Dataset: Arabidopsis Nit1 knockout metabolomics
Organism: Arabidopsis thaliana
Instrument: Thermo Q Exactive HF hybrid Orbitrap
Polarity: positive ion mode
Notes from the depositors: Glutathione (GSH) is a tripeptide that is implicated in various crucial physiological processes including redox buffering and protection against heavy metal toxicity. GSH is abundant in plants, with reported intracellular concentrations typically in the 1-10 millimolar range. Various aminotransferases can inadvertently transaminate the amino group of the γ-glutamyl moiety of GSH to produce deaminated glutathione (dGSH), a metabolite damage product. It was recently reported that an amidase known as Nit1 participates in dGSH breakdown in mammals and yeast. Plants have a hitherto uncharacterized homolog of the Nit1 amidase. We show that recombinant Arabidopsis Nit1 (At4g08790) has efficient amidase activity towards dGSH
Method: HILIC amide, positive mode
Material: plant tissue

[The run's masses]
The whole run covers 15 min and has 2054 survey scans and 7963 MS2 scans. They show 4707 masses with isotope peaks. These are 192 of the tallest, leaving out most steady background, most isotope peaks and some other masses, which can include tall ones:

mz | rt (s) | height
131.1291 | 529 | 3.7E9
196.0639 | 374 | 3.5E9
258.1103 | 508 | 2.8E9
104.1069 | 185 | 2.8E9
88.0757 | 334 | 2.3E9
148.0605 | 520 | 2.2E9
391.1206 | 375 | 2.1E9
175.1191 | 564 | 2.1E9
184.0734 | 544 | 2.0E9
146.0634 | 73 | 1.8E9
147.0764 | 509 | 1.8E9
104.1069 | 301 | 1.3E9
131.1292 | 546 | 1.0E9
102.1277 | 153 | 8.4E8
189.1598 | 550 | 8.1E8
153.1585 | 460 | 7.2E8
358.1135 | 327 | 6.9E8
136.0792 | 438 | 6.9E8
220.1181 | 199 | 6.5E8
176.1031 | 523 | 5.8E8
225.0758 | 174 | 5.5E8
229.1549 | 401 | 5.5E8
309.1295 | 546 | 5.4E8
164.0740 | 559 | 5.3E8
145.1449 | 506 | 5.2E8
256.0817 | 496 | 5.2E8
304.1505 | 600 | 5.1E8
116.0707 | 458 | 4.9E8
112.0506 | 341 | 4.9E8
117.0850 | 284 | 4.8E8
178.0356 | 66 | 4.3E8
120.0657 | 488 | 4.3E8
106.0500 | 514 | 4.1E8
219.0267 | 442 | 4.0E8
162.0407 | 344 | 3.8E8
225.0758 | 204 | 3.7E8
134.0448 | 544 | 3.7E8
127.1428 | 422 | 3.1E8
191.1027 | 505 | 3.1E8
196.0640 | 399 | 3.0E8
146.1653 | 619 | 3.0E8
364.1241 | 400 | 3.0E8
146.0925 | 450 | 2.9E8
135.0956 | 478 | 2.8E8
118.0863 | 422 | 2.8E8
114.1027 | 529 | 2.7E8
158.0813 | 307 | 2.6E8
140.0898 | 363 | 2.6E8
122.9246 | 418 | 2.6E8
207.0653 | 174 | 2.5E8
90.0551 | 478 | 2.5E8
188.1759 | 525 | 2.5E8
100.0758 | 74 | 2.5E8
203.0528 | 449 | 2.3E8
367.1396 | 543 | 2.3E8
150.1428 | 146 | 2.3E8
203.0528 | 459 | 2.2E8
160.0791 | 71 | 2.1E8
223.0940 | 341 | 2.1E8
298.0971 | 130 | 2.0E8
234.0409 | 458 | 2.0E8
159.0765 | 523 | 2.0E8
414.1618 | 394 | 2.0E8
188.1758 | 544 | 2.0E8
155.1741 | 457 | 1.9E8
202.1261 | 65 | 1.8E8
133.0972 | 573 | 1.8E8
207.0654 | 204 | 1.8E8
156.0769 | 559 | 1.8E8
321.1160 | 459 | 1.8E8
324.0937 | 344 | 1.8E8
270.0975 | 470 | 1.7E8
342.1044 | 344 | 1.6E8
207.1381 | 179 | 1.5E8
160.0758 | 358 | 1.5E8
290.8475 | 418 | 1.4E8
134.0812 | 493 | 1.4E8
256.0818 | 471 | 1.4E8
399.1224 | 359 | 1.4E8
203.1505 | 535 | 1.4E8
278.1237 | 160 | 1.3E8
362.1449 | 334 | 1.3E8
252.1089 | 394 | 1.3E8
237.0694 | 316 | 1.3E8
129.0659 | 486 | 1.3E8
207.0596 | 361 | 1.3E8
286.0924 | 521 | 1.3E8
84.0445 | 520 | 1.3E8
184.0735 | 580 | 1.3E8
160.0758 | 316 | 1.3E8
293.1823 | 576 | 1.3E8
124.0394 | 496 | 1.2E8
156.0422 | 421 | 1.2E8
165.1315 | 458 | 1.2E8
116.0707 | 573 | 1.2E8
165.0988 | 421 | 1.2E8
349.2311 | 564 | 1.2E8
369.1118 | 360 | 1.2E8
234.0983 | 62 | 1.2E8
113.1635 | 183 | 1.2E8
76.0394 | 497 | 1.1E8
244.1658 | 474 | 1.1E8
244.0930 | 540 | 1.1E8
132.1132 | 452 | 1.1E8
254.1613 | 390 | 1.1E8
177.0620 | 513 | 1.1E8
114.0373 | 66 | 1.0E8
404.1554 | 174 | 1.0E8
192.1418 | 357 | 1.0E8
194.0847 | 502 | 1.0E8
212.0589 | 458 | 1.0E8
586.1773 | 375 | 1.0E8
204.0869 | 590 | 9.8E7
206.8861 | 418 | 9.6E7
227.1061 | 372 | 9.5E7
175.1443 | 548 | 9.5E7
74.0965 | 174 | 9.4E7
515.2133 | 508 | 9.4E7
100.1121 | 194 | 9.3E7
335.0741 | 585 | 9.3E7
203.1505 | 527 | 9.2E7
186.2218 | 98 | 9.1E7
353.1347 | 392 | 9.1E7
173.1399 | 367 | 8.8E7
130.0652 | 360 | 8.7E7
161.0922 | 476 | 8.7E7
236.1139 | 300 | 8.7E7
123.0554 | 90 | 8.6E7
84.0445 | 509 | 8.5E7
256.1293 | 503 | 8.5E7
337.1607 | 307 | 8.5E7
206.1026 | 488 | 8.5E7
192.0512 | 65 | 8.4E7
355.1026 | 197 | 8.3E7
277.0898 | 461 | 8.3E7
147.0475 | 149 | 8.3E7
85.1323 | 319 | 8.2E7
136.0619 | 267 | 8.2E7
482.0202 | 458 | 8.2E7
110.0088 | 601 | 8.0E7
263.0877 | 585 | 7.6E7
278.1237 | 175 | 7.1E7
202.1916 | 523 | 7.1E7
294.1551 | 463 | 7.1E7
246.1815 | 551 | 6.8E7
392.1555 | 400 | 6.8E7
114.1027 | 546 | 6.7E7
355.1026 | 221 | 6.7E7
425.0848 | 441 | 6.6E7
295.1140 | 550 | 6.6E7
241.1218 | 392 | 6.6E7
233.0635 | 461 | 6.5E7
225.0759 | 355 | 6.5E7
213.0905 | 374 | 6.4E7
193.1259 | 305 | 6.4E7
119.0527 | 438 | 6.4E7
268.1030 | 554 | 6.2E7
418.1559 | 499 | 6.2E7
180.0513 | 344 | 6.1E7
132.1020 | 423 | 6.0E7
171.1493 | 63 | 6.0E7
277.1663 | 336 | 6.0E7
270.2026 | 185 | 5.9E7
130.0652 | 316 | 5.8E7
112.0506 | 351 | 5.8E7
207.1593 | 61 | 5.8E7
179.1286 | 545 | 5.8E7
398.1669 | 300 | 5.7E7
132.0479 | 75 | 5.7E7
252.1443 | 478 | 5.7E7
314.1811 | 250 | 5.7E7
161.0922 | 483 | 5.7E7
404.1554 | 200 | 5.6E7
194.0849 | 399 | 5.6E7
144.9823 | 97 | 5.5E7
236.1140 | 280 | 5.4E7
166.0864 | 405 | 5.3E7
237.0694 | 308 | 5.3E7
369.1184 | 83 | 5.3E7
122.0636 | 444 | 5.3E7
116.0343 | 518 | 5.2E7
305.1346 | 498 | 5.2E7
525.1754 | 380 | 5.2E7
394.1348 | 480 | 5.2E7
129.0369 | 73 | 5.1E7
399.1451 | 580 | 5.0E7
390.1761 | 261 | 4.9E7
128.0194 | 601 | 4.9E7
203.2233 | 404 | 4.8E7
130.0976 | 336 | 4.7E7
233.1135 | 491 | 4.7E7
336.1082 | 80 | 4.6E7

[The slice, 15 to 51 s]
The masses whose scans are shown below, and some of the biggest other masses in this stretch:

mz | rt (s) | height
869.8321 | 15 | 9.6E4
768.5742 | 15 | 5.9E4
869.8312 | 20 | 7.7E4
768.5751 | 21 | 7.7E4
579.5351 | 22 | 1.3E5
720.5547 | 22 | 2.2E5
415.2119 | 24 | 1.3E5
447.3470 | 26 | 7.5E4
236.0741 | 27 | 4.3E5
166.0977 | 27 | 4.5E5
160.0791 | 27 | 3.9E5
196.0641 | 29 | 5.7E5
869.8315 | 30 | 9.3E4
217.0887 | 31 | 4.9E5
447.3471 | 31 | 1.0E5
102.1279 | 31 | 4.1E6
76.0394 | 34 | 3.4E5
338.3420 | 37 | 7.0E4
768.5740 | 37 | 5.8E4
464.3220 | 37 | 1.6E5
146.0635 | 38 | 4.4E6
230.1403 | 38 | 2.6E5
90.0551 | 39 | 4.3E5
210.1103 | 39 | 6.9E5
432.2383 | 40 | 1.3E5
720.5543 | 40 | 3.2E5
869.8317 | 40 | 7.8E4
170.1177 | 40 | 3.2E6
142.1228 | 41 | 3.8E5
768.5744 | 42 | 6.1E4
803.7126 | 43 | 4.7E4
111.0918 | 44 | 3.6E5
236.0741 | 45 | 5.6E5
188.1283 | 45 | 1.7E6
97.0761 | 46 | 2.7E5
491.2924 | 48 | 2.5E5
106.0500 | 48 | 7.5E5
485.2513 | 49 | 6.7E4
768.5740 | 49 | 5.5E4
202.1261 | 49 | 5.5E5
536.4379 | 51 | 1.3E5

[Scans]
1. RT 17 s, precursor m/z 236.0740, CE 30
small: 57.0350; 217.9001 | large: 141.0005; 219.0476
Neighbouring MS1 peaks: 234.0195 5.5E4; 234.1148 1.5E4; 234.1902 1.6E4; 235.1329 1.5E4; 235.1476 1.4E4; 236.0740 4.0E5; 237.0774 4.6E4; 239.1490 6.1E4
Best ion formula, uncertain: C12H14NO2S+. Confidence 0.54.
Peaks: 141.0005 C6H5O2S+ | 219.0476 C12H11O2S+

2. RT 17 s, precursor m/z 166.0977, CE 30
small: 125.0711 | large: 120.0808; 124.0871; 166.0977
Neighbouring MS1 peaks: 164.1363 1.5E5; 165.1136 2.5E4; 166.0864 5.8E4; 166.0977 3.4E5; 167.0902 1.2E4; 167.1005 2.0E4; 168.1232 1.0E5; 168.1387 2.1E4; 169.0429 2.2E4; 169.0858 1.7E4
C8H12N3O+; most likely C8H11N3O as [M+H]+. No structure assigned. Confidence 0.86.
Peaks: 124.0871 C6H10N3+ | 125.0711 C6H9N2O+ | 166.0977 precursor

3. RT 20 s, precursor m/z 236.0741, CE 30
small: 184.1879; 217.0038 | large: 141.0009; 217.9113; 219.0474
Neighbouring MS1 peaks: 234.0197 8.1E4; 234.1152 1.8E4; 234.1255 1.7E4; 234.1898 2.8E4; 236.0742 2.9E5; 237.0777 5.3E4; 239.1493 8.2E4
The ion is C12H14NO2S+. Confidence 0.92.
Peaks: 141.0009 C6H5O2S+ | 219.0474 C12H11O2S+

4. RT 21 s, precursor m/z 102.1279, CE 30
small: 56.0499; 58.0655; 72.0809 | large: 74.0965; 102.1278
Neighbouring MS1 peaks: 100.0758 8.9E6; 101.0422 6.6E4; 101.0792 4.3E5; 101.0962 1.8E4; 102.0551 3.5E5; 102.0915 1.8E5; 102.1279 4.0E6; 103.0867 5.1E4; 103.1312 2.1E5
C6H16N+; most likely C6H15N as [M+H]+. No structure assigned. Confidence 0.92. Class: Organonitrogen compounds.
Peaks: 58.0655 C3H8N+ | 72.0809 C4H10N+ | 74.0965 C4H12N+ | 102.1278 precursor
Candidates for C6H15N [M+H]+, with the chance of each: 0.45 Triethylamine, CCN(CC)CC | 0.55 not listed

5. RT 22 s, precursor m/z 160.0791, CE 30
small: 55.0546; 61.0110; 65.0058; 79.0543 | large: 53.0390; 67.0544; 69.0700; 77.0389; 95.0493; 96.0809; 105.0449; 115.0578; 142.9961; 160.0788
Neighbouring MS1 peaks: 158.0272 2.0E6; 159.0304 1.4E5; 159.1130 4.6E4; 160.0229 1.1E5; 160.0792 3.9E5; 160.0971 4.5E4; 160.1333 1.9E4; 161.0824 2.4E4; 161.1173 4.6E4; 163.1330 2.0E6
Tentatively 6-methylsulfinylhexanenitrile, C[S+]([O-])CCCCCC#N or a related isomer (C7H13NOS, [M+H]+). Confidence 0.51.
Peaks: 53.0390 C4H5+ | 61.0110 C2H5S+ | 65.0058 CH5OS+ | 67.0544 C5H7+ | 69.0700 C5H9+ | 77.0389 C6H5+ | 79.0543 C6H7+ | 95.0493 C6H7O+ | 96.0809 C6H10N+ | 115.0578 C6H11S+ | 160.0788 precursor
Candidates for C7H13NOS [M+H]+, with the chance of each: 0.37 6-methylsulfinylhexanenitrile, C[S+]([O-])CCCCCC#N | 0.07 6-(methylthio)hexanenitrile oxide, CSCCCCCC#[N+][O-] | 0.56 not listed

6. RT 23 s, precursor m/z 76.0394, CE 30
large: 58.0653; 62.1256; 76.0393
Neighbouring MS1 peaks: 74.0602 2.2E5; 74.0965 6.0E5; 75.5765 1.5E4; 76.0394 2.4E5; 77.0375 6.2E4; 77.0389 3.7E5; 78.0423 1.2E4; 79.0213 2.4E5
Best ion formula, uncertain: C2H6NO2+. A better scan would help confirm this. Much of the strong signal is not assigned to this ion.

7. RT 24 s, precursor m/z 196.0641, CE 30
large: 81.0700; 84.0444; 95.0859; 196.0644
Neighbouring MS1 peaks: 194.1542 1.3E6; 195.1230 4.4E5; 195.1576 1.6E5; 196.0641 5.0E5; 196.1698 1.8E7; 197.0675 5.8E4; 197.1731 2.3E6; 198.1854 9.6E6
C6H14NO4S+; most likely C6H13NO4S as [M+H]+. No structure assigned. A better scan would help confirm this. Confidence 0.79. The spectrum may be mixed.
Peaks: 81.0700 C6H9+ | 84.0444 C4H6NO+ | 196.0644 precursor
Candidates for C6H13NO4S [M+H]+, with the chance of each: 0.10 MES, O=S(=O)(O)CCN1CCOCC1 | 0.90 not listed

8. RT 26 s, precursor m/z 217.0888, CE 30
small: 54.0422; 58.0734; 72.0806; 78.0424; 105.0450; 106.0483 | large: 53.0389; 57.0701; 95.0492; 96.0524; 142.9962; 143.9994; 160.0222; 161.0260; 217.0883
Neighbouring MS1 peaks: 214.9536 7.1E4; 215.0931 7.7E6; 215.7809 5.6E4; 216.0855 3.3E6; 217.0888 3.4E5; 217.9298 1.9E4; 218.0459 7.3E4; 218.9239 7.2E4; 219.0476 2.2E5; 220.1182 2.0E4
Likely magnesium adduct ion: MgC4H16N3O4Na+. Confidence 0.55.

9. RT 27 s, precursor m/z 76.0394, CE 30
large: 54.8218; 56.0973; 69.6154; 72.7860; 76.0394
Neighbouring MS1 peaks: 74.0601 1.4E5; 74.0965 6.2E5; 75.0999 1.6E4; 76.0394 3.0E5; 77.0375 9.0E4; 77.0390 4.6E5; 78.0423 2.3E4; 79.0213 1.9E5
Best ion formula, uncertain: C2H6NO2+. A better scan would help confirm this. Much of the strong signal is not assigned to this ion.

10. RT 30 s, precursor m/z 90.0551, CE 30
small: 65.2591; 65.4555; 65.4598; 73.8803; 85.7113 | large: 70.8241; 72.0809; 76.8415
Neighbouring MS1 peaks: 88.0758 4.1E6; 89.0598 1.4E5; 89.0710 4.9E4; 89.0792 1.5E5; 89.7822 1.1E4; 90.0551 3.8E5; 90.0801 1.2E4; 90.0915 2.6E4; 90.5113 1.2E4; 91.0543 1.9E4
Best ion formula, uncertain: C3H8NO2+. A better scan would help confirm this. Much of the strong signal is not assigned to this ion.

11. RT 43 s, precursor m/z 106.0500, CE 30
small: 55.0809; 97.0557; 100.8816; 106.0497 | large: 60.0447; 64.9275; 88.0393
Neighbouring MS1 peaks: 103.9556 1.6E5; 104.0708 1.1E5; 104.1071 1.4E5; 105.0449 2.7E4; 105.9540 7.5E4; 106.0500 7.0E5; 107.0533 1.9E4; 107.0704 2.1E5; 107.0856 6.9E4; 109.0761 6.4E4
C3H8NO3+; most likely C3H7NO3 as [M+H]+. No structure assigned. Confidence 0.97.
Peaks: 60.0447 C2H6NO+ | 88.0393 C3H6NO2+ | 106.0497 precursor
Candidates for C3H7NO3 [M+H]+, with the chance of each: 0.41 SERINE, NC(CO)C(=O)O | 0.59 not listed

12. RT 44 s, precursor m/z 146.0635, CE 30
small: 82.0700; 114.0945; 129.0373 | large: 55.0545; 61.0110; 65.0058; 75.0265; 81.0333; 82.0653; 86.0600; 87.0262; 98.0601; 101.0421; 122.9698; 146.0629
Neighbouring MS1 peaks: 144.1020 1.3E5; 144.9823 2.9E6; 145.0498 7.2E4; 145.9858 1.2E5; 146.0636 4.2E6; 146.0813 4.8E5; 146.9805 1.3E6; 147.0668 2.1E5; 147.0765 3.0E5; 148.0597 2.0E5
The ion is C6H12NOS+. Confidence 1.00. Class: Sulfoxides.
Peaks: 55.0545 C4H7+ | 61.0110 C2H5S+ | 65.0058 CH5OS+ | 75.0265 C3H7S+ | 81.0333 C5H5O+ | 82.0653 C5H8N+ | 86.0600 C4H8NO+ | 87.0262 C4H7S+ | 98.0601 C5H8NO+ | 101.0421 C5H9S+ | 129.0373 C6H9OS+ | 146.0629 precursor

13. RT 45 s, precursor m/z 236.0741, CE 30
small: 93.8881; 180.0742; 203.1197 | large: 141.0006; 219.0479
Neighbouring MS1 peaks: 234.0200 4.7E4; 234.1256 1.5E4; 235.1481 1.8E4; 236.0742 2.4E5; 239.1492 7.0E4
The ion is C12H14NO2S+. Confidence 0.99.
Peaks: 141.0006 C6H5O2S+ | 219.0479 C12H11O2S+

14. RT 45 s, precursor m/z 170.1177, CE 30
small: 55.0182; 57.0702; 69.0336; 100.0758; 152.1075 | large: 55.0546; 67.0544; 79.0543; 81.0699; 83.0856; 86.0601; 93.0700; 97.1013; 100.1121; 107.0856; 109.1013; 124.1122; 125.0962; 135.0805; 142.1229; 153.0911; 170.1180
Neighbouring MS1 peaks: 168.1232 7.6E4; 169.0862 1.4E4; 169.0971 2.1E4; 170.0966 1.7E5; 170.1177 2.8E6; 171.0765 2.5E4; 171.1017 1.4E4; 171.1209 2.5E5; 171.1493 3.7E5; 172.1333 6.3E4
The ion is C9H16NO2+. Confidence 1.00.
Peaks: 55.0182 C3H3O+ | 55.0546 C4H7+ | 57.0702 C4H9+ | 67.0544 C5H7+ | 69.0336 C4H5O+ | 79.0543 C6H7+ | 81.0699 C6H9+ | 83.0856 C6H11+ | 86.0601 C4H8NO+ | 93.0700 C7H9+ | 97.1013 C7H13+ | 100.0758 C5H10NO+ | 100.1121 C6H14N+ | 107.0856 C8H11+ | 109.1013 C8H13+ | 124.1122 C8H14N+ | 125.0962 C8H13O+ | 135.0805 C9H11O+ | 142.1229 C8H16NO+ | 152.1075 C9H14NO+ | 153.0911 C9H13O2+ | 170.1180 precursor

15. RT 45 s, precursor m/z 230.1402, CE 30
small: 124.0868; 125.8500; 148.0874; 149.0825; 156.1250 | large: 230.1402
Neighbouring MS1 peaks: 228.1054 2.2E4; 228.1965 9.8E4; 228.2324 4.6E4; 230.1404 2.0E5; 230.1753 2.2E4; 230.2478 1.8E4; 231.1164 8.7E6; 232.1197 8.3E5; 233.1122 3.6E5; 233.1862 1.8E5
The ion is C12H16N5+. Confidence 0.90.
Peaks: 124.0868 C6H10N3+ | 148.0874 C8H10N3+ | 149.0825 C7H9N4+ | 230.1402 precursor

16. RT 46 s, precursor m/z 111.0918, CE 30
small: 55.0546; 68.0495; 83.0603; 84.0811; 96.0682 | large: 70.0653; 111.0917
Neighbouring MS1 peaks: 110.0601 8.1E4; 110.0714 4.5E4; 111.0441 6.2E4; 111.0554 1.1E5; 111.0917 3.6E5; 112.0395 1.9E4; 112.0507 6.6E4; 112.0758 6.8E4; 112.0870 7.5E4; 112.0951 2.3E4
The ion is C6H11N2+. Confidence 1.00.
Peaks: 55.0546 C4H7+ | 68.0495 C4H6N+ | 70.0653 C4H8N+ | 83.0603 C4H7N2+ | 84.0811 C5H10N+ | 111.0917 precursor

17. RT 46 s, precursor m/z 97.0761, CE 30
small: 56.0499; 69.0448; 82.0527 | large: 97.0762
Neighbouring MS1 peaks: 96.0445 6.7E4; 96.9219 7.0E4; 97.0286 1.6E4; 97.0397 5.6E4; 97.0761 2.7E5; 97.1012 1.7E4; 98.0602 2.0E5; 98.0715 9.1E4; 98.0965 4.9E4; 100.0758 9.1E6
The ion is C5H9N2+. Confidence 1.00.
Peaks: 56.0499 C3H6N+ | 69.0448 C3H5N2+ | 97.0762 precursor

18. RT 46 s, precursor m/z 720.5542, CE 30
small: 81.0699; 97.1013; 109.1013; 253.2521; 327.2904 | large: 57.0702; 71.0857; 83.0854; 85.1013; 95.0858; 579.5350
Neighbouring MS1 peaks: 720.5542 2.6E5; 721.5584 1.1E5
phosphatidylethanolamine; PE 34:0; C39H78NO8P; [M+H]+. Sum composition; the individual chains are not resolved.
Peaks: 57.0702 C4H9+ | 71.0857 C5H11+ | 81.0699 C6H9+ | 83.0854 C6H11+ | 85.1013 C6H13+ | 95.0858 C7H11+ | 97.1013 C7H13+ | 109.1013 C8H13+ | 253.2521 C17H33O+ | 327.2904 C20H39O3+ | 579.5350 C37H71O4+

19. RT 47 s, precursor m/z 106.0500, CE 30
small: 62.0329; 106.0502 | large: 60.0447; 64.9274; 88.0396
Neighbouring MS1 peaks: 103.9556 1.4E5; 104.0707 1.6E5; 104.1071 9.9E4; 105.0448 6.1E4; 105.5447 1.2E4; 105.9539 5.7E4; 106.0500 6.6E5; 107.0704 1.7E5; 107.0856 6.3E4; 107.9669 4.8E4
C3H8NO3+; most likely C3H7NO3 as [M+H]+. No structure assigned. Confidence 0.97. Class: Carboxylic acids and derivatives.
Peaks: 60.0447 C2H6NO+ | 88.0396 C3H6NO2+ | 106.0502 precursor
Candidates for C3H7NO3 [M+H]+, with the chance of each: 0.41 SERINE, NC(CO)C(=O)O | 0.59 not listed

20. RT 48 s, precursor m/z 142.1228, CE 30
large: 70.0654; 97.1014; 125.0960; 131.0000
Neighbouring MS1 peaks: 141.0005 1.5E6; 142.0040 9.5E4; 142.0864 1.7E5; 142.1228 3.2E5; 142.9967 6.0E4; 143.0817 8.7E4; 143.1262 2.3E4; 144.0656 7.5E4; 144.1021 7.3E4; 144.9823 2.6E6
The ion is C8H16NO+. Confidence 0.98.
Peaks: 70.0654 C4H8N+ | 97.1014 C7H13+ | 125.0960 C8H13O+

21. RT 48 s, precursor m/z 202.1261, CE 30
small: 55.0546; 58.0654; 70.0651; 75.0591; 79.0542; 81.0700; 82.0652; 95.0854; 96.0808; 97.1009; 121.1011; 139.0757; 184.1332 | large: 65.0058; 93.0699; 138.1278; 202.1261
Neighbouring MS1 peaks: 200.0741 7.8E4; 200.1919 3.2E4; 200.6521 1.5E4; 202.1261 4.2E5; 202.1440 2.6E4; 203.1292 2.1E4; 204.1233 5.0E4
[M+H]+ of 9-methanesulfinylnonanenitrile (C10H19NOS); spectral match. C(CCCC#N)CCCCS(C)=O.
Peaks: 79.0542 C6H7+ | 81.0700 C6H9+ | 82.0652 C5H8N+ from *CCCCC#N | 93.0699 C7H9+ | 95.0854 C7H11+ | 96.0808 C6H10N+ from *CCCCCC#N | 121.1011 C9H13+ | 138.1278 C9H16N+ from *CCCCCCCCC#N | 202.1261 precursor

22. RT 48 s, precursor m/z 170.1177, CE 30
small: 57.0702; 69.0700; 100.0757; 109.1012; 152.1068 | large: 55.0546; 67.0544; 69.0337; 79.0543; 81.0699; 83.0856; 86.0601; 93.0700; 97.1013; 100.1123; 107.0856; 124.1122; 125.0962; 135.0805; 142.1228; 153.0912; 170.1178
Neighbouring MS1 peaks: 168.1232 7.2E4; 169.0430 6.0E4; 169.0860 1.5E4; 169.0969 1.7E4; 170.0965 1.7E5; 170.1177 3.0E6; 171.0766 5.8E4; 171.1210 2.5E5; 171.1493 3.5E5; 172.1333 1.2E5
The ion is C9H16NO2+. Confidence 1.00.
Peaks: 55.0546 C4H7+ | 57.0702 C4H9+ | 67.0544 C5H7+ | 69.0337 C4H5O+ | 69.0700 C5H9+ | 79.0543 C6H7+ | 81.0699 C6H9+ | 83.0856 C6H11+ | 86.0601 C4H8NO+ | 93.0700 C7H9+ | 97.1013 C7H13+ | 100.0757 C5H10NO+ | 100.1123 C6H14N+ | 107.0856 C8H11+ | 109.1012 C8H13+ | 124.1122 C8H14N+ | 125.0962 C8H13O+ | 135.0805 C9H11O+ | 142.1228 C8H16NO+ | 152.1068 C9H14NO+ | 153.0912 C9H13O2+ | 170.1178 precursor

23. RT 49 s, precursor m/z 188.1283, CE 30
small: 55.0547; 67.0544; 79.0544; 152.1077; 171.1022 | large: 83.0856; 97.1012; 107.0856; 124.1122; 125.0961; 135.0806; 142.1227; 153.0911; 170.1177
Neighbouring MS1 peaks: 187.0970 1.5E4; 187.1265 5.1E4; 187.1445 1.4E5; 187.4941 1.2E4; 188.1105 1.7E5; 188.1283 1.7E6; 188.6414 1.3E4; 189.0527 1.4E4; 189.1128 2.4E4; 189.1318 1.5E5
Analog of Azelaic acid (O=C(O)CCCCCCCC(=O)O); mass difference -0.9840, +HN -O. Ion C9H18NO3+, neutral C9H17NO3. The scaffold is a hypothesis.
Peaks: 55.0547 C4H7+ | 67.0544 C5H7+ | 79.0544 C6H7+ | 83.0856 C6H11+ | 97.1012 C7H13+ | 107.0856 C8H11+ | 124.1122 C8H14N+ | 125.0961 C8H13O+ | 135.0806 C9H11O+ | 142.1227 C8H16NO+ | 152.1077 C9H14NO+ | 153.0911 C9H13O2+ | 170.1177 C9H16NO2+ | 171.1022 C9H15O3+

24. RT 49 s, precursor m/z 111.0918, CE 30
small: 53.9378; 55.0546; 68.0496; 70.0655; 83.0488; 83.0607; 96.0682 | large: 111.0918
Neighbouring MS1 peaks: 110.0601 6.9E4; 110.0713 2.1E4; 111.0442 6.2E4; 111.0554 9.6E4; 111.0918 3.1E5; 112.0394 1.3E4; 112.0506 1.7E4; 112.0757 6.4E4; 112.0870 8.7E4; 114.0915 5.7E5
The ion is C6H11N2+. Confidence 1.00.
Peaks: 55.0546 C4H7+ | 68.0496 C4H6N+ | 70.0655 C4H8N+ | 83.0607 C4H7N2+ | 111.0918 precursor

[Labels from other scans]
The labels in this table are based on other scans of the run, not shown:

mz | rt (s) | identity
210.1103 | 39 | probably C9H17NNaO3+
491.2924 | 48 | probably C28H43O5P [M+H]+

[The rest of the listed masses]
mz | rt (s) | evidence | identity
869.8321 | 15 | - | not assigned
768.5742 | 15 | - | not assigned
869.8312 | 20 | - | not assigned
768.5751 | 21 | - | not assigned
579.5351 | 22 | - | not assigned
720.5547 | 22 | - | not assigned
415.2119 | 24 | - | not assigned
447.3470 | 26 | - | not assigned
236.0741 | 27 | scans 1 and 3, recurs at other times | tentatively C12H14NO2S+ (perhaps background, or a peak's tail)
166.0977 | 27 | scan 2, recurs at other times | probably C8H11N3O [M+H]+ (perhaps background, or a peak's tail)
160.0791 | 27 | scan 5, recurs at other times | tentatively 6-methylsulfinylhexanenitrile or an isomer, C7H13NOS [M+H]+ (perhaps background, or a peak's tail)
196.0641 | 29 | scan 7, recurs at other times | probably C6H13NO4S [M+H]+ (the spectrum may be mixed) (perhaps background, or a peak's tail)
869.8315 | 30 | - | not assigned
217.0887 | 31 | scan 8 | probably a magnesium adduct ion
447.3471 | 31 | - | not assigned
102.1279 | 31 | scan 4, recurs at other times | probably C6H15N [M+H]+ (perhaps background, or a peak's tail)
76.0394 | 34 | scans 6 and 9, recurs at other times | tentatively C2H6NO2+ (the spectrum may be mixed) (perhaps background, or a peak's tail)
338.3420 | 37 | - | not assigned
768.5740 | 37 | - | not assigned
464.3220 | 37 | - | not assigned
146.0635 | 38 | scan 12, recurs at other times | C6H12NOS+ (perhaps background, or a peak's tail)
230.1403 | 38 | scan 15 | C12H16N5+
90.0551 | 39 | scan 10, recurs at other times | tentatively C3H8NO2+ (the spectrum may be mixed) (perhaps background, or a peak's tail)
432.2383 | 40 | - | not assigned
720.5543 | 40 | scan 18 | PE 34:0, C39H78NO8P [M+H]+
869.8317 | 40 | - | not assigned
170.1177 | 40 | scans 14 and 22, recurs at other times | C9H16NO2+ (perhaps background, or a peak's tail)
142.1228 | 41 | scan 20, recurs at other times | C8H16NO+ (perhaps background, or a peak's tail)
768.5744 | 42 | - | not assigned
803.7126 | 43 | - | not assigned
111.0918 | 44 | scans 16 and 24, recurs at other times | C6H11N2+ (perhaps background, or a peak's tail)
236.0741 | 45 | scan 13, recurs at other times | C12H14NO2S+ (perhaps background, or a peak's tail)
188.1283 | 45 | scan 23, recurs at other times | C9H18NO3+ (perhaps background, or a peak's tail)
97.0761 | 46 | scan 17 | C5H9N2+
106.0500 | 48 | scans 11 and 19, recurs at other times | probably C3H7NO3 [M+H]+ (perhaps background, or a peak's tail)
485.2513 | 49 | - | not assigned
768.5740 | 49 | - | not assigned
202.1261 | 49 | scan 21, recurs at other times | putatively 9-methanesulfinylnonanenitrile, C10H19NOS [M+H]+ (perhaps background, or a peak's tail)
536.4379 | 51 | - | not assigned